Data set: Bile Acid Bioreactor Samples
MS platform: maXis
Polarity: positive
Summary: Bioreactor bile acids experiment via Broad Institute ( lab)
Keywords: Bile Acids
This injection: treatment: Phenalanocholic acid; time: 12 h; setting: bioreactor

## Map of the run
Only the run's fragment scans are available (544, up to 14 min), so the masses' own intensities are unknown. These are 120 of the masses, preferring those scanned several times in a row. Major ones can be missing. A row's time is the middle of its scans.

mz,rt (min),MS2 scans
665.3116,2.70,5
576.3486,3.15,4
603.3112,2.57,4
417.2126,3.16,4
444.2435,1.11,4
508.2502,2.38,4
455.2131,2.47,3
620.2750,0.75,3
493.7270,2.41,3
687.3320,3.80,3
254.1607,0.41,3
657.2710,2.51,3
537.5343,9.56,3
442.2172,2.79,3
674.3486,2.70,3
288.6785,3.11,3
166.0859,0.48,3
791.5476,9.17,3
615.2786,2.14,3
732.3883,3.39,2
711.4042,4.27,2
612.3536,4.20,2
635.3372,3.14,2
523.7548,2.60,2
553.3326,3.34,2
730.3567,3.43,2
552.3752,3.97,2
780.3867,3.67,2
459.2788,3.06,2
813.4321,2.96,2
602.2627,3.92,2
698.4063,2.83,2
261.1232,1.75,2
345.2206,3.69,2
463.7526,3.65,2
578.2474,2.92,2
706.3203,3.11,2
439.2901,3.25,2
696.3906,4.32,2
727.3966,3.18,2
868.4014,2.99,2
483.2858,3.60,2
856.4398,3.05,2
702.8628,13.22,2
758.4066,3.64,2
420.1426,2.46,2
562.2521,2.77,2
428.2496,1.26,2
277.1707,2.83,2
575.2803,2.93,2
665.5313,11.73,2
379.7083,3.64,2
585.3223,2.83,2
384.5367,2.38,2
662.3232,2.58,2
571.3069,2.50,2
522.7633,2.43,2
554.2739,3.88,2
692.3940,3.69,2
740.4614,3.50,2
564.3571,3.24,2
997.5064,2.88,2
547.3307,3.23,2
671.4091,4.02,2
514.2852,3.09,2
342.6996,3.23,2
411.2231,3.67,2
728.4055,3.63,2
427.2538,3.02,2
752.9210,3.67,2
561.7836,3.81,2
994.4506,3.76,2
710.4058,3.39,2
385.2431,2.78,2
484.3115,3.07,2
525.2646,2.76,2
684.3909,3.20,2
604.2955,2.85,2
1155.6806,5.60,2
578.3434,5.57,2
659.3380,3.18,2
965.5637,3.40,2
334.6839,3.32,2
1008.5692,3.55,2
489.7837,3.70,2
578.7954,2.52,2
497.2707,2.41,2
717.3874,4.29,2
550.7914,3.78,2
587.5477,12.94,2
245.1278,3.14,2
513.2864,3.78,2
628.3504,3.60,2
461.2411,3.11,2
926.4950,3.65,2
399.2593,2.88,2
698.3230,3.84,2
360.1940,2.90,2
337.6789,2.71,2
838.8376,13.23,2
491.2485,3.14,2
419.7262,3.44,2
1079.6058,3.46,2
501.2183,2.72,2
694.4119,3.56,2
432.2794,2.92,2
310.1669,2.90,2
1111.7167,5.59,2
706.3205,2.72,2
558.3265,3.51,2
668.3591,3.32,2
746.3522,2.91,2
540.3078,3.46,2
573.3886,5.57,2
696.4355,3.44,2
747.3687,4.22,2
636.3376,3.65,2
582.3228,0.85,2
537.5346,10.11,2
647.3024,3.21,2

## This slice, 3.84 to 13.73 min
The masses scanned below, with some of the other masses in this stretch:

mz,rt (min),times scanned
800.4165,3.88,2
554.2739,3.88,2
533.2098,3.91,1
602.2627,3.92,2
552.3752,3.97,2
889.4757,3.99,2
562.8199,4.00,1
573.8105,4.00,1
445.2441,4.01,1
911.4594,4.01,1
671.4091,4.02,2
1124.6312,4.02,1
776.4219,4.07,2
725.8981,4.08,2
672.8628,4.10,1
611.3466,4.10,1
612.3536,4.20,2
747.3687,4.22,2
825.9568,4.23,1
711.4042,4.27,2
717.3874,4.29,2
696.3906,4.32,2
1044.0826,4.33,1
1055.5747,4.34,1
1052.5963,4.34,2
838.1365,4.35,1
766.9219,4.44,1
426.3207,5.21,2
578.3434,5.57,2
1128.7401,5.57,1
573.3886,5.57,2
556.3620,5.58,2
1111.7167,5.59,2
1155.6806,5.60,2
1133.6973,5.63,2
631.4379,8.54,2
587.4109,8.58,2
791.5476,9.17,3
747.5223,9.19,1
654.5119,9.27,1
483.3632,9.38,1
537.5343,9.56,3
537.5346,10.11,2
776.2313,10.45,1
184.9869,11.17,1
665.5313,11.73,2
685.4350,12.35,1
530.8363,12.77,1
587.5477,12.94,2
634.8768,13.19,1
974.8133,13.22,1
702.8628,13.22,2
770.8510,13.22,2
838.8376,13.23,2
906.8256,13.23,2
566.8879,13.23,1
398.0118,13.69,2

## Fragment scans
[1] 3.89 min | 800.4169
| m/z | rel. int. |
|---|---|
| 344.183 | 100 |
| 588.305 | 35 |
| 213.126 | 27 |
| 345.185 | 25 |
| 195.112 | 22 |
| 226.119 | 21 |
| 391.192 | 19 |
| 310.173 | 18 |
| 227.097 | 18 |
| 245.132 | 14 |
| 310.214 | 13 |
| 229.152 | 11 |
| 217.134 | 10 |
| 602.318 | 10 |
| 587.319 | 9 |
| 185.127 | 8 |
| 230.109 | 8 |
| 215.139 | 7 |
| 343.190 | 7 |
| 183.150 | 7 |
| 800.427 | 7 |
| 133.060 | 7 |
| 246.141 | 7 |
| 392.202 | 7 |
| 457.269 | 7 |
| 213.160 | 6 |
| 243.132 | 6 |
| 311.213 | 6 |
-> Ion C39H58N7O11+, likely [M+H]+ of C39H57N7O11; structure open. Likely class: Carboxylic acids and derivatives.
Assigned peaks:
800.427 C39H58N7O11+ (precursor)
311.213 C20H27N2O+
245.132 C19H17+
227.097 C5H15N4O6+
226.119 C10H16N3O3+
217.134 C13H17N2O+
215.139 C10H19N2O3+
213.160 C11H21N2O2+
195.112 C10H15N2O2+
183.150 C10H19N2O+
133.060 C4H9N2O3+

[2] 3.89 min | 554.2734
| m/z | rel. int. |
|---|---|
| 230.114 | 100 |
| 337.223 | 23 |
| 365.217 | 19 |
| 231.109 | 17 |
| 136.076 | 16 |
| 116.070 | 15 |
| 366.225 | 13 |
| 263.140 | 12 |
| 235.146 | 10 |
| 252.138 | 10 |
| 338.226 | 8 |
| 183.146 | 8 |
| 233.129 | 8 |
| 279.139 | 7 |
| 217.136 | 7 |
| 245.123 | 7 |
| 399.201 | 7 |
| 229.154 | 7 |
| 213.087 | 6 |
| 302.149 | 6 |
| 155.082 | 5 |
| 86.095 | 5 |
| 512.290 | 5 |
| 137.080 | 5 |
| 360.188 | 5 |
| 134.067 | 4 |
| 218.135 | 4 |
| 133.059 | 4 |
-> Fragments with one fitting formula: 116.070 C5H10NO2+, 86.095 C5H12N+.

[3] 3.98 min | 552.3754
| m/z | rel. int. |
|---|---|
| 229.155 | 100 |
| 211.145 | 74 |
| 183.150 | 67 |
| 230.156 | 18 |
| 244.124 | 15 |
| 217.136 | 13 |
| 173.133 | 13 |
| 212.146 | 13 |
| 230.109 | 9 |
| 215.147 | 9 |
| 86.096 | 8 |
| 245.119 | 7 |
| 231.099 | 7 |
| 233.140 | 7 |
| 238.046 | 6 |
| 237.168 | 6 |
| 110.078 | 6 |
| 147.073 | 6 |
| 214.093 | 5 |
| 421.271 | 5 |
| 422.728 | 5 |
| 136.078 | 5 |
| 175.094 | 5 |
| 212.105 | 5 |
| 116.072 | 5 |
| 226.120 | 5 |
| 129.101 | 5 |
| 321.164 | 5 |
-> Ion C28H50N5O6+, likely [M+H]+ of C28H49N5O6; structure open.
Assigned peaks:
421.271 C23H37N2O5+
244.124 C5H18N5O6+
238.046 C9H8N3O5+
237.168 C11H25O5+
229.155 C11H21N2O3+
226.120 C10H16N3O3+
217.136 C13H17N2O+
214.093 C7H12N5O3+
211.145 C11H19N2O2+
183.150 C10H19N2O+
173.133 C13H17+
129.101 C6H13N2O+
116.072 C5H10NO2+
86.096 C5H12N+
Candidates for C28H49N5O6 [M+H]+, with the chance of each:
CCC(C)C(N)C(=O)N1CCCC1C(=O)NC(C(=O)N1CCCC1C(=O)NC(C(=O)O)C(C)CC)C(C)CC (in silico) (16%)
CC(C)CC(N)C(=O)N1CCCC1C(=O)NC(CC(C)C)C(=O)N1CCCC1C(=O)NC(CC(C)C)C(=O)O (5%)
other (79%)

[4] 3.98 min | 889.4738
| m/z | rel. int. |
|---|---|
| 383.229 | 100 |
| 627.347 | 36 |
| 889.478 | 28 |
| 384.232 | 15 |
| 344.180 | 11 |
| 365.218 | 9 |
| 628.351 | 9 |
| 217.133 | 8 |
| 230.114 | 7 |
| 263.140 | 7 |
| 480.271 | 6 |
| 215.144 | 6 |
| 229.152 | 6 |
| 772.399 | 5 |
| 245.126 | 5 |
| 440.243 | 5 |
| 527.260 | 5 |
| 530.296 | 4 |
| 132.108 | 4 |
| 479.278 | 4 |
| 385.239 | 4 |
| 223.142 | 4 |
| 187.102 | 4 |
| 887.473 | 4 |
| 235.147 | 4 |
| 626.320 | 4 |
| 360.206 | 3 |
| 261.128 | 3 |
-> Tentatively CCC(C)C(NC(=O)C1CCCN1C(=O)CNC(=O)C1CCCN1C(=O)C(Cc1ccccc1)NC(=O)C1CCCN1C(=O)C(Cc1ccc(O)cc1)NC(=O)C(N)C(C)C)C(=O)O or a related isomer (C46H64N8O10, [M+H]+). Likely class: Carboxylic acids and derivatives. A better scan would help confirm this.
Assigned peaks:
217.133 C13H17N2O+
215.144 C15H19O+
Candidates for C46H64N8O10 [M+H]+, with the chance of each:
CCC(C)C(NC(=O)C1CCCN1C(=O)CNC(=O)C1CCCN1C(=O)C(Cc1ccccc1)NC(=O)C1CCCN1C(=O)C(Cc1ccc(O)cc1)NC(=O)C(N)C(C)C)C(=O)O (34%)
other (66%)

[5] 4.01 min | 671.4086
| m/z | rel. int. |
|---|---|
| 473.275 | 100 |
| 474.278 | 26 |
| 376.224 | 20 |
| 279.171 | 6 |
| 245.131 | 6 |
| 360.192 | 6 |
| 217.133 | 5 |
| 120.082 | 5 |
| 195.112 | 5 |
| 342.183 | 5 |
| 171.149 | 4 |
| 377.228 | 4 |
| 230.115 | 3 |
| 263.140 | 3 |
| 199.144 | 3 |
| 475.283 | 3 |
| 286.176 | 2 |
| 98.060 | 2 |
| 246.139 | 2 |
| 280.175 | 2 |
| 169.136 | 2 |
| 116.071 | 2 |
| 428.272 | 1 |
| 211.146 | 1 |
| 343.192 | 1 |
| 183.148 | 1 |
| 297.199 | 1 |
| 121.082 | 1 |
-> Tentatively CC(C)CC(NC(=O)C(Cc1ccccc1)NC(=O)C1CCCN1C(=O)C1CCCN1C(=O)C(NC(=O)C(N)C(C)C)C(C)C)C(=O)O or a related isomer (C35H54N6O7, [M+H]+). Likely class: Polypeptides.
Assigned peaks:
279.171 C15H23N2O3+
217.133 C13H17N2O+
195.112 C10H15N2O2+
171.149 C9H19N2O+
120.082 C8H10N+

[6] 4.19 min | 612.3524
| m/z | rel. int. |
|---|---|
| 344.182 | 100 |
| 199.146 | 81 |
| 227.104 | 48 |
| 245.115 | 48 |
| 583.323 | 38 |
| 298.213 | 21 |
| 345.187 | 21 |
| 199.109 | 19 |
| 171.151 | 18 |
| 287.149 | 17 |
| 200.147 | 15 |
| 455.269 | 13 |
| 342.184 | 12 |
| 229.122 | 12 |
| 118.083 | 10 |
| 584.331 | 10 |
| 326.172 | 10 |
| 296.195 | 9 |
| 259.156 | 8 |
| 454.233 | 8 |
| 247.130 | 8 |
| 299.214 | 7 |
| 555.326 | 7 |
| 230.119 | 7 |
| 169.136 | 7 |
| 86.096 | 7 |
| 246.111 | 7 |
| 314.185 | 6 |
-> Fragments with one fitting formula: 171.151 C9H19N2O+, 86.096 C5H12N+.

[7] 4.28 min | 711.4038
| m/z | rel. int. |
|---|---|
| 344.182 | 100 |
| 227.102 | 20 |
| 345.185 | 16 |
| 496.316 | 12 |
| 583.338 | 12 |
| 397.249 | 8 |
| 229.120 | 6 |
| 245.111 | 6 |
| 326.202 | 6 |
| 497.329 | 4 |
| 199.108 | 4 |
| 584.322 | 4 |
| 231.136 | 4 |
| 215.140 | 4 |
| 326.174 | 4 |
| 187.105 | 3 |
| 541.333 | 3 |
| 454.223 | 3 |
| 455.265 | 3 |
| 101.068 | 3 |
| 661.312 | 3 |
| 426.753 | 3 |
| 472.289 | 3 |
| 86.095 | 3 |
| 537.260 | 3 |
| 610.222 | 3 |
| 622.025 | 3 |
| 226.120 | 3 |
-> Unknown.

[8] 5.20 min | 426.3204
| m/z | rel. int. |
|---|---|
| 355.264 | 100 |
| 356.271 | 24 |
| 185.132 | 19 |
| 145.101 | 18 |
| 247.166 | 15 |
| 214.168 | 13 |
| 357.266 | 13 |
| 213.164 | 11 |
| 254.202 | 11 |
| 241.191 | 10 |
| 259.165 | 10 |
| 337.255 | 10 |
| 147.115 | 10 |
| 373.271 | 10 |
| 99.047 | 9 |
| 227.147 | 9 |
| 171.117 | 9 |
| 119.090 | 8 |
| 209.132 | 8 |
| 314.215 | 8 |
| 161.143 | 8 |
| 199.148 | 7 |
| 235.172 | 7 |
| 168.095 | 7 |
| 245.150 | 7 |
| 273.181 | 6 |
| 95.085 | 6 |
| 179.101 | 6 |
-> Tentatively cholic acid, CC(CCC(=O)O)C1CCC2C3C(O)CC4CC(O)CCC4(C)C3CC(O)C12C or a related isomer (C24H40O5, [M+NH4]+). Likely class: Steroids and steroid derivatives.
Assigned peaks:
373.271 C24H37O3+ loss of 2 H2O + NH3
355.264 C24H35O2+
337.255 C24H33O+
235.172 C15H23O2+
213.164 C16H21+
209.132 C16H17+
199.148 C15H19+
185.132 C14H17+
171.117 C13H15+
147.115 C11H15+
145.101 C11H13+
95.085 C7H11+
Candidates for C24H40O5 [M+NH4]+, with the chance of each:
cholic acid, CC(CCC(=O)O)C1CCC2C3C(O)CC4CC(O)CCC4(C)C3CC(O)C12C (22%)
Muricholic acid, CC(CCC(=O)O)C1CCC2C3C(O)C(O)C4CC(O)CCC4(C)C3CCC12C (13%)
avicholic acid, CC(CCC(=O)O)C1C(O)CC2C3C(O)CC4CC(O)CCC4(C)C3CCC21C (4%)
1beta,3alpha,7alpha-Trihydroxy-5beta-cholan-24-oic Acid, CC(CCC(=O)O)C1CCC2C3C(O)CC4CC(O)CC(O)C4(C)C3CCC12C (3%)
other (58%)

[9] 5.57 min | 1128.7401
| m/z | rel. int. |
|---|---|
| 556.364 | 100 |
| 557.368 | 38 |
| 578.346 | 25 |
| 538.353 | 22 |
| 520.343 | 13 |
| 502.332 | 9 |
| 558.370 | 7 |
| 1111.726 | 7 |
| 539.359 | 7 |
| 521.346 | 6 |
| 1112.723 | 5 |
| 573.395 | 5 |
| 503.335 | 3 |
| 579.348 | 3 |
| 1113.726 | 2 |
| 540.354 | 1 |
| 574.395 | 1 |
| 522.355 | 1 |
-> The ion is C66H102N3O12+. Another ion of the same compound would help confirm this. Much of the strong signal is not assigned to this ion.

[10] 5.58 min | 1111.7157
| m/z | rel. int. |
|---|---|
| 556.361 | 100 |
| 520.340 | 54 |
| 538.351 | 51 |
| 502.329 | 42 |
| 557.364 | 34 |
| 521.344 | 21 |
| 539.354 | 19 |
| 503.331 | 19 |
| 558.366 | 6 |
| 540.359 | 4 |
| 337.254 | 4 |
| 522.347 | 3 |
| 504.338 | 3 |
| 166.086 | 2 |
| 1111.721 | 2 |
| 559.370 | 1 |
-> The ion is C66H99N2O12+. Much of the strong signal is not assigned to this ion.

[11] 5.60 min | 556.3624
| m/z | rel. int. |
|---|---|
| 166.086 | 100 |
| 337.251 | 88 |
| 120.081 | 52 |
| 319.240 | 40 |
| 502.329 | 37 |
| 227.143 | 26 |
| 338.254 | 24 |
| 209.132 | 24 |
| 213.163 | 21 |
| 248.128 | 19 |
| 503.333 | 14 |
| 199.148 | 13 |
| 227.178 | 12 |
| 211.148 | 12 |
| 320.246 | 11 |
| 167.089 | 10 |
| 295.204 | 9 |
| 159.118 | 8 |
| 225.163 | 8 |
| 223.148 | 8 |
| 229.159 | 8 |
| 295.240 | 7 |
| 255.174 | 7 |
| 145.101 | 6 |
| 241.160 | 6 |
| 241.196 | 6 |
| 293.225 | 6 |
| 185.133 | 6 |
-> Level 2: Phe-CA | C33H49NO6 | [M+H]+ | CC(CCC(=O)NC(Cc1ccccc1)C(=O)O)C1CCC2C3C(O)CC4CC(O)CCC4(C)C3CC(O)C12C Isomers are not excluded.
Assigned peaks:
502.329 C33H44NO3+ loss of 3 H2O
337.251 C24H33O+
319.240 C24H31+
295.240 C22H31+
295.204 C21H27O+
293.225 C22H29+
255.174 C18H23O+
248.128 C14H18NO3+ (*C(C)CCC(=O)NC(Cc1ccccc1)C(=O)O)
241.196 C18H25+
241.160 C17H21O+
229.159 C16H21O+
227.178 C17H23+
227.143 C16H19O+
225.163 C17H21+
223.148 C17H19+
213.163 C16H21+
211.148 C16H19+
209.132 C16H17+
199.148 C15H19+
185.133 C14H17+
166.086 C9H12NO2+ (*NC(Cc1ccccc1)C(=O)O)
159.118 C12H15+
145.101 C11H13+
120.081 C8H10N+ phenylalanine immonium

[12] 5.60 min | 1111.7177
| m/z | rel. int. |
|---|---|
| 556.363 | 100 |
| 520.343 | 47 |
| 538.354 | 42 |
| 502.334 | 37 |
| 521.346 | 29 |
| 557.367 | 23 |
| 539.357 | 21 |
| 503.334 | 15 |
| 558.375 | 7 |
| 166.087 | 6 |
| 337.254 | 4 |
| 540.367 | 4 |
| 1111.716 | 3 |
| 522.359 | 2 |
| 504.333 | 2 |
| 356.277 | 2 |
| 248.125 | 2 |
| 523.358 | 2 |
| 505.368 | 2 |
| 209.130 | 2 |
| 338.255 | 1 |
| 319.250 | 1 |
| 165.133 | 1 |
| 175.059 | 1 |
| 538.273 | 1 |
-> Appears at about the same time as scan 11, and the two masses fit one molecule, C33H49NO6, as [M+H]+ there and [2M+H]+ here. That would make the ion C66H99N2O12+.

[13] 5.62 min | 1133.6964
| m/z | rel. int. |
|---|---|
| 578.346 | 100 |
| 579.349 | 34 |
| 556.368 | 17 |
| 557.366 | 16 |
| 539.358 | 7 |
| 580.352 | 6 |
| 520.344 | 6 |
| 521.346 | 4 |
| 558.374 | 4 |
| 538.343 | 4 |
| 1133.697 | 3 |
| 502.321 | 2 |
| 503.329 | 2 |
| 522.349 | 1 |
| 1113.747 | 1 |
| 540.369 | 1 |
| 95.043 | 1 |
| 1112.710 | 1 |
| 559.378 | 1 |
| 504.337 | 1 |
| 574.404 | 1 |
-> Appears at about the same time as scan 11, and together they fit one molecule, C33H49NO6, as [M+H]+ there and [2M+Na]+ here. The ion is then C66H98N2NaO12+.

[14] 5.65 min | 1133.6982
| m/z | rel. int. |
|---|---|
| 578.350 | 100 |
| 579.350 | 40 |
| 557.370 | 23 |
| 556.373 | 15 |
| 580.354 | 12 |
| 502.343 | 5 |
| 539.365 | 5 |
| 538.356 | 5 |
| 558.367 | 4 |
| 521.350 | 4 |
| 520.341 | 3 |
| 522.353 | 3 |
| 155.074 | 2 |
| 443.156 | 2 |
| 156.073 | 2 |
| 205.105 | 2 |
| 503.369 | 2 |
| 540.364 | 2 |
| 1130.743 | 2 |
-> Elutes with scan 11, and the two masses fit one molecule, C33H49NO6, as [M+H]+ there and [2M+Na]+ here. So this ion is probably C66H98N2NaO12+.

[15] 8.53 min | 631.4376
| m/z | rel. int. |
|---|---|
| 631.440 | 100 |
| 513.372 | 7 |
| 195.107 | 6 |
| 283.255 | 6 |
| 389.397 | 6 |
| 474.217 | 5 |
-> Best ion formula, uncertain: C32H64NaO10+. Another ion of the same compound would help confirm this.

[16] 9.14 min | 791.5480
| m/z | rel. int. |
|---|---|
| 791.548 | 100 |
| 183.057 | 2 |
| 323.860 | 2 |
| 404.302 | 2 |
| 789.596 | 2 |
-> The ion is C40H80NaO13+. Another ion of the same compound would help confirm this.

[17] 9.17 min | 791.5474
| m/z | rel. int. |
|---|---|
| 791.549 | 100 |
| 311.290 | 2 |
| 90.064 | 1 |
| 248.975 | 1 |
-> The ion is C40H80NaO13+. Another ion of the same compound would help confirm this.

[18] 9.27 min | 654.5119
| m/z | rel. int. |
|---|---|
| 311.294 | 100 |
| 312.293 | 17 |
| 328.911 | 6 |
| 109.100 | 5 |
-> Tentatively CCCCCCCCCCCCCCCCCC(=O)OCCOCCOCCOCCOCCOCCOCCOCCO or a related isomer (C34H68O10, [M+NH4]+).
Assigned peaks:
311.294 C20H39O2+
109.100 C8H13+

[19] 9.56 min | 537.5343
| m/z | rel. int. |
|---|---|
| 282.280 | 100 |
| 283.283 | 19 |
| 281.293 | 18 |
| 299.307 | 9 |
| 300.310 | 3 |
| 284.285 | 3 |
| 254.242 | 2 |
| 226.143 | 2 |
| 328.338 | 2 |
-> Tentatively N-[2-(hexadecanoylamino)ethyl]hexadecanamide, CCCCCCCCCCCCCCCC(=O)NCCNC(=O)CCCCCCCCCCCCCCC or a related isomer (C34H68N2O2, [M+H]+). Likely class: Fatty Acyls.
Assigned peaks:
299.307 C18H39N2O+
282.280 C18H36NO+
281.293 C18H37N2+

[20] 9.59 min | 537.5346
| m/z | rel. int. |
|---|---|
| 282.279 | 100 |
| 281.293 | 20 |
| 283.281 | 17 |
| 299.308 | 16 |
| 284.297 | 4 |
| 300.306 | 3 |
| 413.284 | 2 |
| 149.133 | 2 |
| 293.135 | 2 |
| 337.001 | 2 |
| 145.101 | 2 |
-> Tentatively N-[2-(hexadecanoylamino)ethyl]hexadecanamide, CCCCCCCCCCCCCCCC(=O)NCCNC(=O)CCCCCCCCCCCCCCC or a related isomer (C34H68N2O2, [M+H]+). Likely class: Fatty Acyls.
Assigned peaks:
299.308 C18H39N2O+
284.297 C18H38NO+
282.279 C18H36NO+
281.293 C18H37N2+

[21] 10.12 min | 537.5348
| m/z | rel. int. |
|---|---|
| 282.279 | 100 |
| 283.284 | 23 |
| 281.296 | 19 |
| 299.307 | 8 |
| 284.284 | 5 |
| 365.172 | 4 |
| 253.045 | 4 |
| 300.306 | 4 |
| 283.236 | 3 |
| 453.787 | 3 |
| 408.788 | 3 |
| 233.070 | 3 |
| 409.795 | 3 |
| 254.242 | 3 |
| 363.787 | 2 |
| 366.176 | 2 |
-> Tentatively N-[2-(hexadecanoylamino)ethyl]hexadecanamide, CCCCCCCCCCCCCCCC(=O)NCCNC(=O)CCCCCCCCCCCCCCC or a related isomer (C34H68N2O2, [M+H]+). Likely class: Fatty Acyls.
Assigned peaks:
299.307 C18H39N2O+
282.279 C18H36NO+
281.296 C18H37N2+

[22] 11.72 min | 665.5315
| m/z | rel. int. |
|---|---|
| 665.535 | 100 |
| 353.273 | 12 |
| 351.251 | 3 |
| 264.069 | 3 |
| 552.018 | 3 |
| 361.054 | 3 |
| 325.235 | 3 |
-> Best ion formula, uncertain: C38H74NaO7+. A better scan would help confirm this.
Assigned peaks:
665.535 C38H74NaO7+ (precursor)
353.273 C21H37O4+

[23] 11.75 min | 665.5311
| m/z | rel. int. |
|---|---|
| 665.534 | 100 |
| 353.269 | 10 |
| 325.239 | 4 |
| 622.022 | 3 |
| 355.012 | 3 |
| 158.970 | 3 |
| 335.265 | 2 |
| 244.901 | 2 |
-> Best ion formula, uncertain: C38H74NaO7+.

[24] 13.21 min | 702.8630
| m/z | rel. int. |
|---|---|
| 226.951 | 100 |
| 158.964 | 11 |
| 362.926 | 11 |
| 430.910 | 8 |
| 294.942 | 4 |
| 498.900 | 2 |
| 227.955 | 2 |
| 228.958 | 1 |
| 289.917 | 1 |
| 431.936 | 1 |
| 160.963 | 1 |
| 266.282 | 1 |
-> Likely salt cluster ion.

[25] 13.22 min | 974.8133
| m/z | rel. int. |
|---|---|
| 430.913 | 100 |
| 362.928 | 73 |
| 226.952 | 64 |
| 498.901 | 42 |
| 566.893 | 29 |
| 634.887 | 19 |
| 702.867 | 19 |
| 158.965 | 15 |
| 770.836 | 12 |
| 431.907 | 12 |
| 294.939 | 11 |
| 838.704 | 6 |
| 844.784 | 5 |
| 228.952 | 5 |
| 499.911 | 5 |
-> Likely salt cluster ion.

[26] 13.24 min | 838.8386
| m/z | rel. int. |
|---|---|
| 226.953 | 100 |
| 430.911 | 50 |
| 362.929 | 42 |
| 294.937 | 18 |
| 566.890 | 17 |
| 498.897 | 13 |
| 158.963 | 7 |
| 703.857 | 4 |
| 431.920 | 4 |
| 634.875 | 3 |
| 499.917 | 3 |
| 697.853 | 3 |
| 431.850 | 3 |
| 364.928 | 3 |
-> Likely salt cluster ion.

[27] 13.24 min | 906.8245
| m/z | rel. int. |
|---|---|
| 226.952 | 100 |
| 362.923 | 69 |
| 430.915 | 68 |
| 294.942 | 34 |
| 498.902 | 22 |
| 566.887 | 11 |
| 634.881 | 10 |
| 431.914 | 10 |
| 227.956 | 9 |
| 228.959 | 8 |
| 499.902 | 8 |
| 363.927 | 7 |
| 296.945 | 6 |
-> Likely salt cluster ion.

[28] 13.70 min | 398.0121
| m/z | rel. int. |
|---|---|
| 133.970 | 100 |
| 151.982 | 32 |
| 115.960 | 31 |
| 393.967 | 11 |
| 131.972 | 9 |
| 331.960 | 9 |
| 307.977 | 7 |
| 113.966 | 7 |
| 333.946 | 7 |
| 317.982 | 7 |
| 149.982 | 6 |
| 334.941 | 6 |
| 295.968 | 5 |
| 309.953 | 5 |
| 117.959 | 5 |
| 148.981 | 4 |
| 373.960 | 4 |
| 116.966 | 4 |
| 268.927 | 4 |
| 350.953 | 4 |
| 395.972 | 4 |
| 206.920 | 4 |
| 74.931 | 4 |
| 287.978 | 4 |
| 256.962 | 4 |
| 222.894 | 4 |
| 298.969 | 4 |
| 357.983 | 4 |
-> Likely inorganic or metal-containing ion.

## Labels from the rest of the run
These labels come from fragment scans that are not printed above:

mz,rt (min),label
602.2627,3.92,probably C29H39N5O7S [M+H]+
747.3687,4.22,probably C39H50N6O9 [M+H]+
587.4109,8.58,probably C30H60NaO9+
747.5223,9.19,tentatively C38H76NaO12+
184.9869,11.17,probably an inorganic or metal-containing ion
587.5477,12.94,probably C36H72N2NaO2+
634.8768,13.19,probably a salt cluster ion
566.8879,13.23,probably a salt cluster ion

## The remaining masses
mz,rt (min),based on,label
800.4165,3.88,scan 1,probably C39H57N7O11 [M+H]+
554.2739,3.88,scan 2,unlabelled
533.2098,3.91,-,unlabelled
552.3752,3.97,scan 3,probably C28H49N5O6 [M+H]+
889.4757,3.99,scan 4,"tentatively CCC(C)C(NC(=O)C1CCCN1C(=O)CNC(=O)C1CCCN1C(=O)C(Cc1ccccc1)NC(=O)C1CCCN1C(=O)C(Cc1ccc(O)cc1)NC(=O)C(N)C(C)C)C(=O)O or an isomer, C46H64N8O10 [M+H]+"
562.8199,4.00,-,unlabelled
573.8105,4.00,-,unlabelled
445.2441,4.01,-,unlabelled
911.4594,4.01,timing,probably [M+Na]+ of the molecule that gives 889.4757 (C46H64N8O10)
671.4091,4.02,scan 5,"tentatively CC(C)CC(NC(=O)C(Cc1ccccc1)NC(=O)C1CCCN1C(=O)C1CCCN1C(=O)C(NC(=O)C(N)C(C)C)C(C)C)C(=O)O or an isomer, C35H54N6O7 [M+H]+"
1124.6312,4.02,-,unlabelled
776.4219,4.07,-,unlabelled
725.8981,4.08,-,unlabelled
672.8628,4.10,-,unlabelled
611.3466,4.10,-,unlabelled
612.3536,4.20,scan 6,unlabelled
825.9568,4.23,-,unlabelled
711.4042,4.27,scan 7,unlabelled
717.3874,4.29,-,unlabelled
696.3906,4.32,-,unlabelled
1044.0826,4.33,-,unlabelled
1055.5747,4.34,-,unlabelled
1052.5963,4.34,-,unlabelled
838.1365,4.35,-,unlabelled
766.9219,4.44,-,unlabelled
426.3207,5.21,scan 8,"tentatively cholic acid or an isomer, C24H40O5 [M+NH4]+"
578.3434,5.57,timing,probably [M+Na]+ of the molecule that gives 556.3620 (putatively Phe-CA)
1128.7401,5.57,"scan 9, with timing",probably [2M+NH4]+ of the molecule that gives 556.3620 (putatively Phe-CA)
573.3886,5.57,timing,probably [M+NH4]+ of the molecule that gives 556.3620 (putatively Phe-CA)
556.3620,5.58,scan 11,"putatively Phe-CA, C33H49NO6 [M+H]+"
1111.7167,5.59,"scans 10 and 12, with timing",probably [2M+H]+ of the molecule that gives 556.3620 (putatively Phe-CA)
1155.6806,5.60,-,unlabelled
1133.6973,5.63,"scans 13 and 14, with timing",probably [2M+Na]+ of the molecule that gives 556.3620 (putatively Phe-CA)
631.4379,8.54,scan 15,tentatively C32H64NaO10+
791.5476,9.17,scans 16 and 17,probably C40H80NaO13+
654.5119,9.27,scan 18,"tentatively CCCCCCCCCCCCCCCCCC(=O)OCCOCCOCCOCCOCCOCCOCCOCCO or an isomer, C34H68O10 [M+NH4]+, usually a lab contaminant"
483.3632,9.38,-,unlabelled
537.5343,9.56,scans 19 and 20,"tentatively N-[2-(hexadecanoylamino)ethyl]hexadecanamide or an isomer, C34H68N2O2 [M+H]+, usually a lab contaminant"
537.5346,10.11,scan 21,"tentatively N-[2-(hexadecanoylamino)ethyl]hexadecanamide or an isomer, C34H68N2O2 [M+H]+, usually a lab contaminant"
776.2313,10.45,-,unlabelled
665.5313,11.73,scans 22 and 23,tentatively C38H74NaO7+
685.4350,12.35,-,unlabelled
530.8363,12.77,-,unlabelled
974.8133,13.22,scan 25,probably a salt cluster ion
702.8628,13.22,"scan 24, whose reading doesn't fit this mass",unlabelled
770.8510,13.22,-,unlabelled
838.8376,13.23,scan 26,probably a salt cluster ion
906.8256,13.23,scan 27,probably a salt cluster ion
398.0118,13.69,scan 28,probably an inorganic or metal-containing ion

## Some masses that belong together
- At 3.99 min, 2 masses probably come from one molecule, tentatively CCC(C)C(NC(=O)C1CCCN1C(=O)CNC(=O)C1CCCN1C(=O)C(Cc1ccccc1)NC(=O)C1CCCN1C(=O)C(Cc1ccc(O)cc1)NC(=O)C(N)C(C)C)C(=O)O or an isomer (C46H64N8O10): 889.4757 [M+H]+ and 911.4594 [M+Na]+.
- At 5.58 min, 6 masses probably come from one molecule, putatively Phe-CA (C33H49NO6): 556.3620 [M+H]+, 578.3434 [M+Na]+, 573.3886 [M+NH4]+, 1111.7167 [2M+H]+, 1133.6973 [2M+Na]+ and 1128.7401 [2M+NH4]+.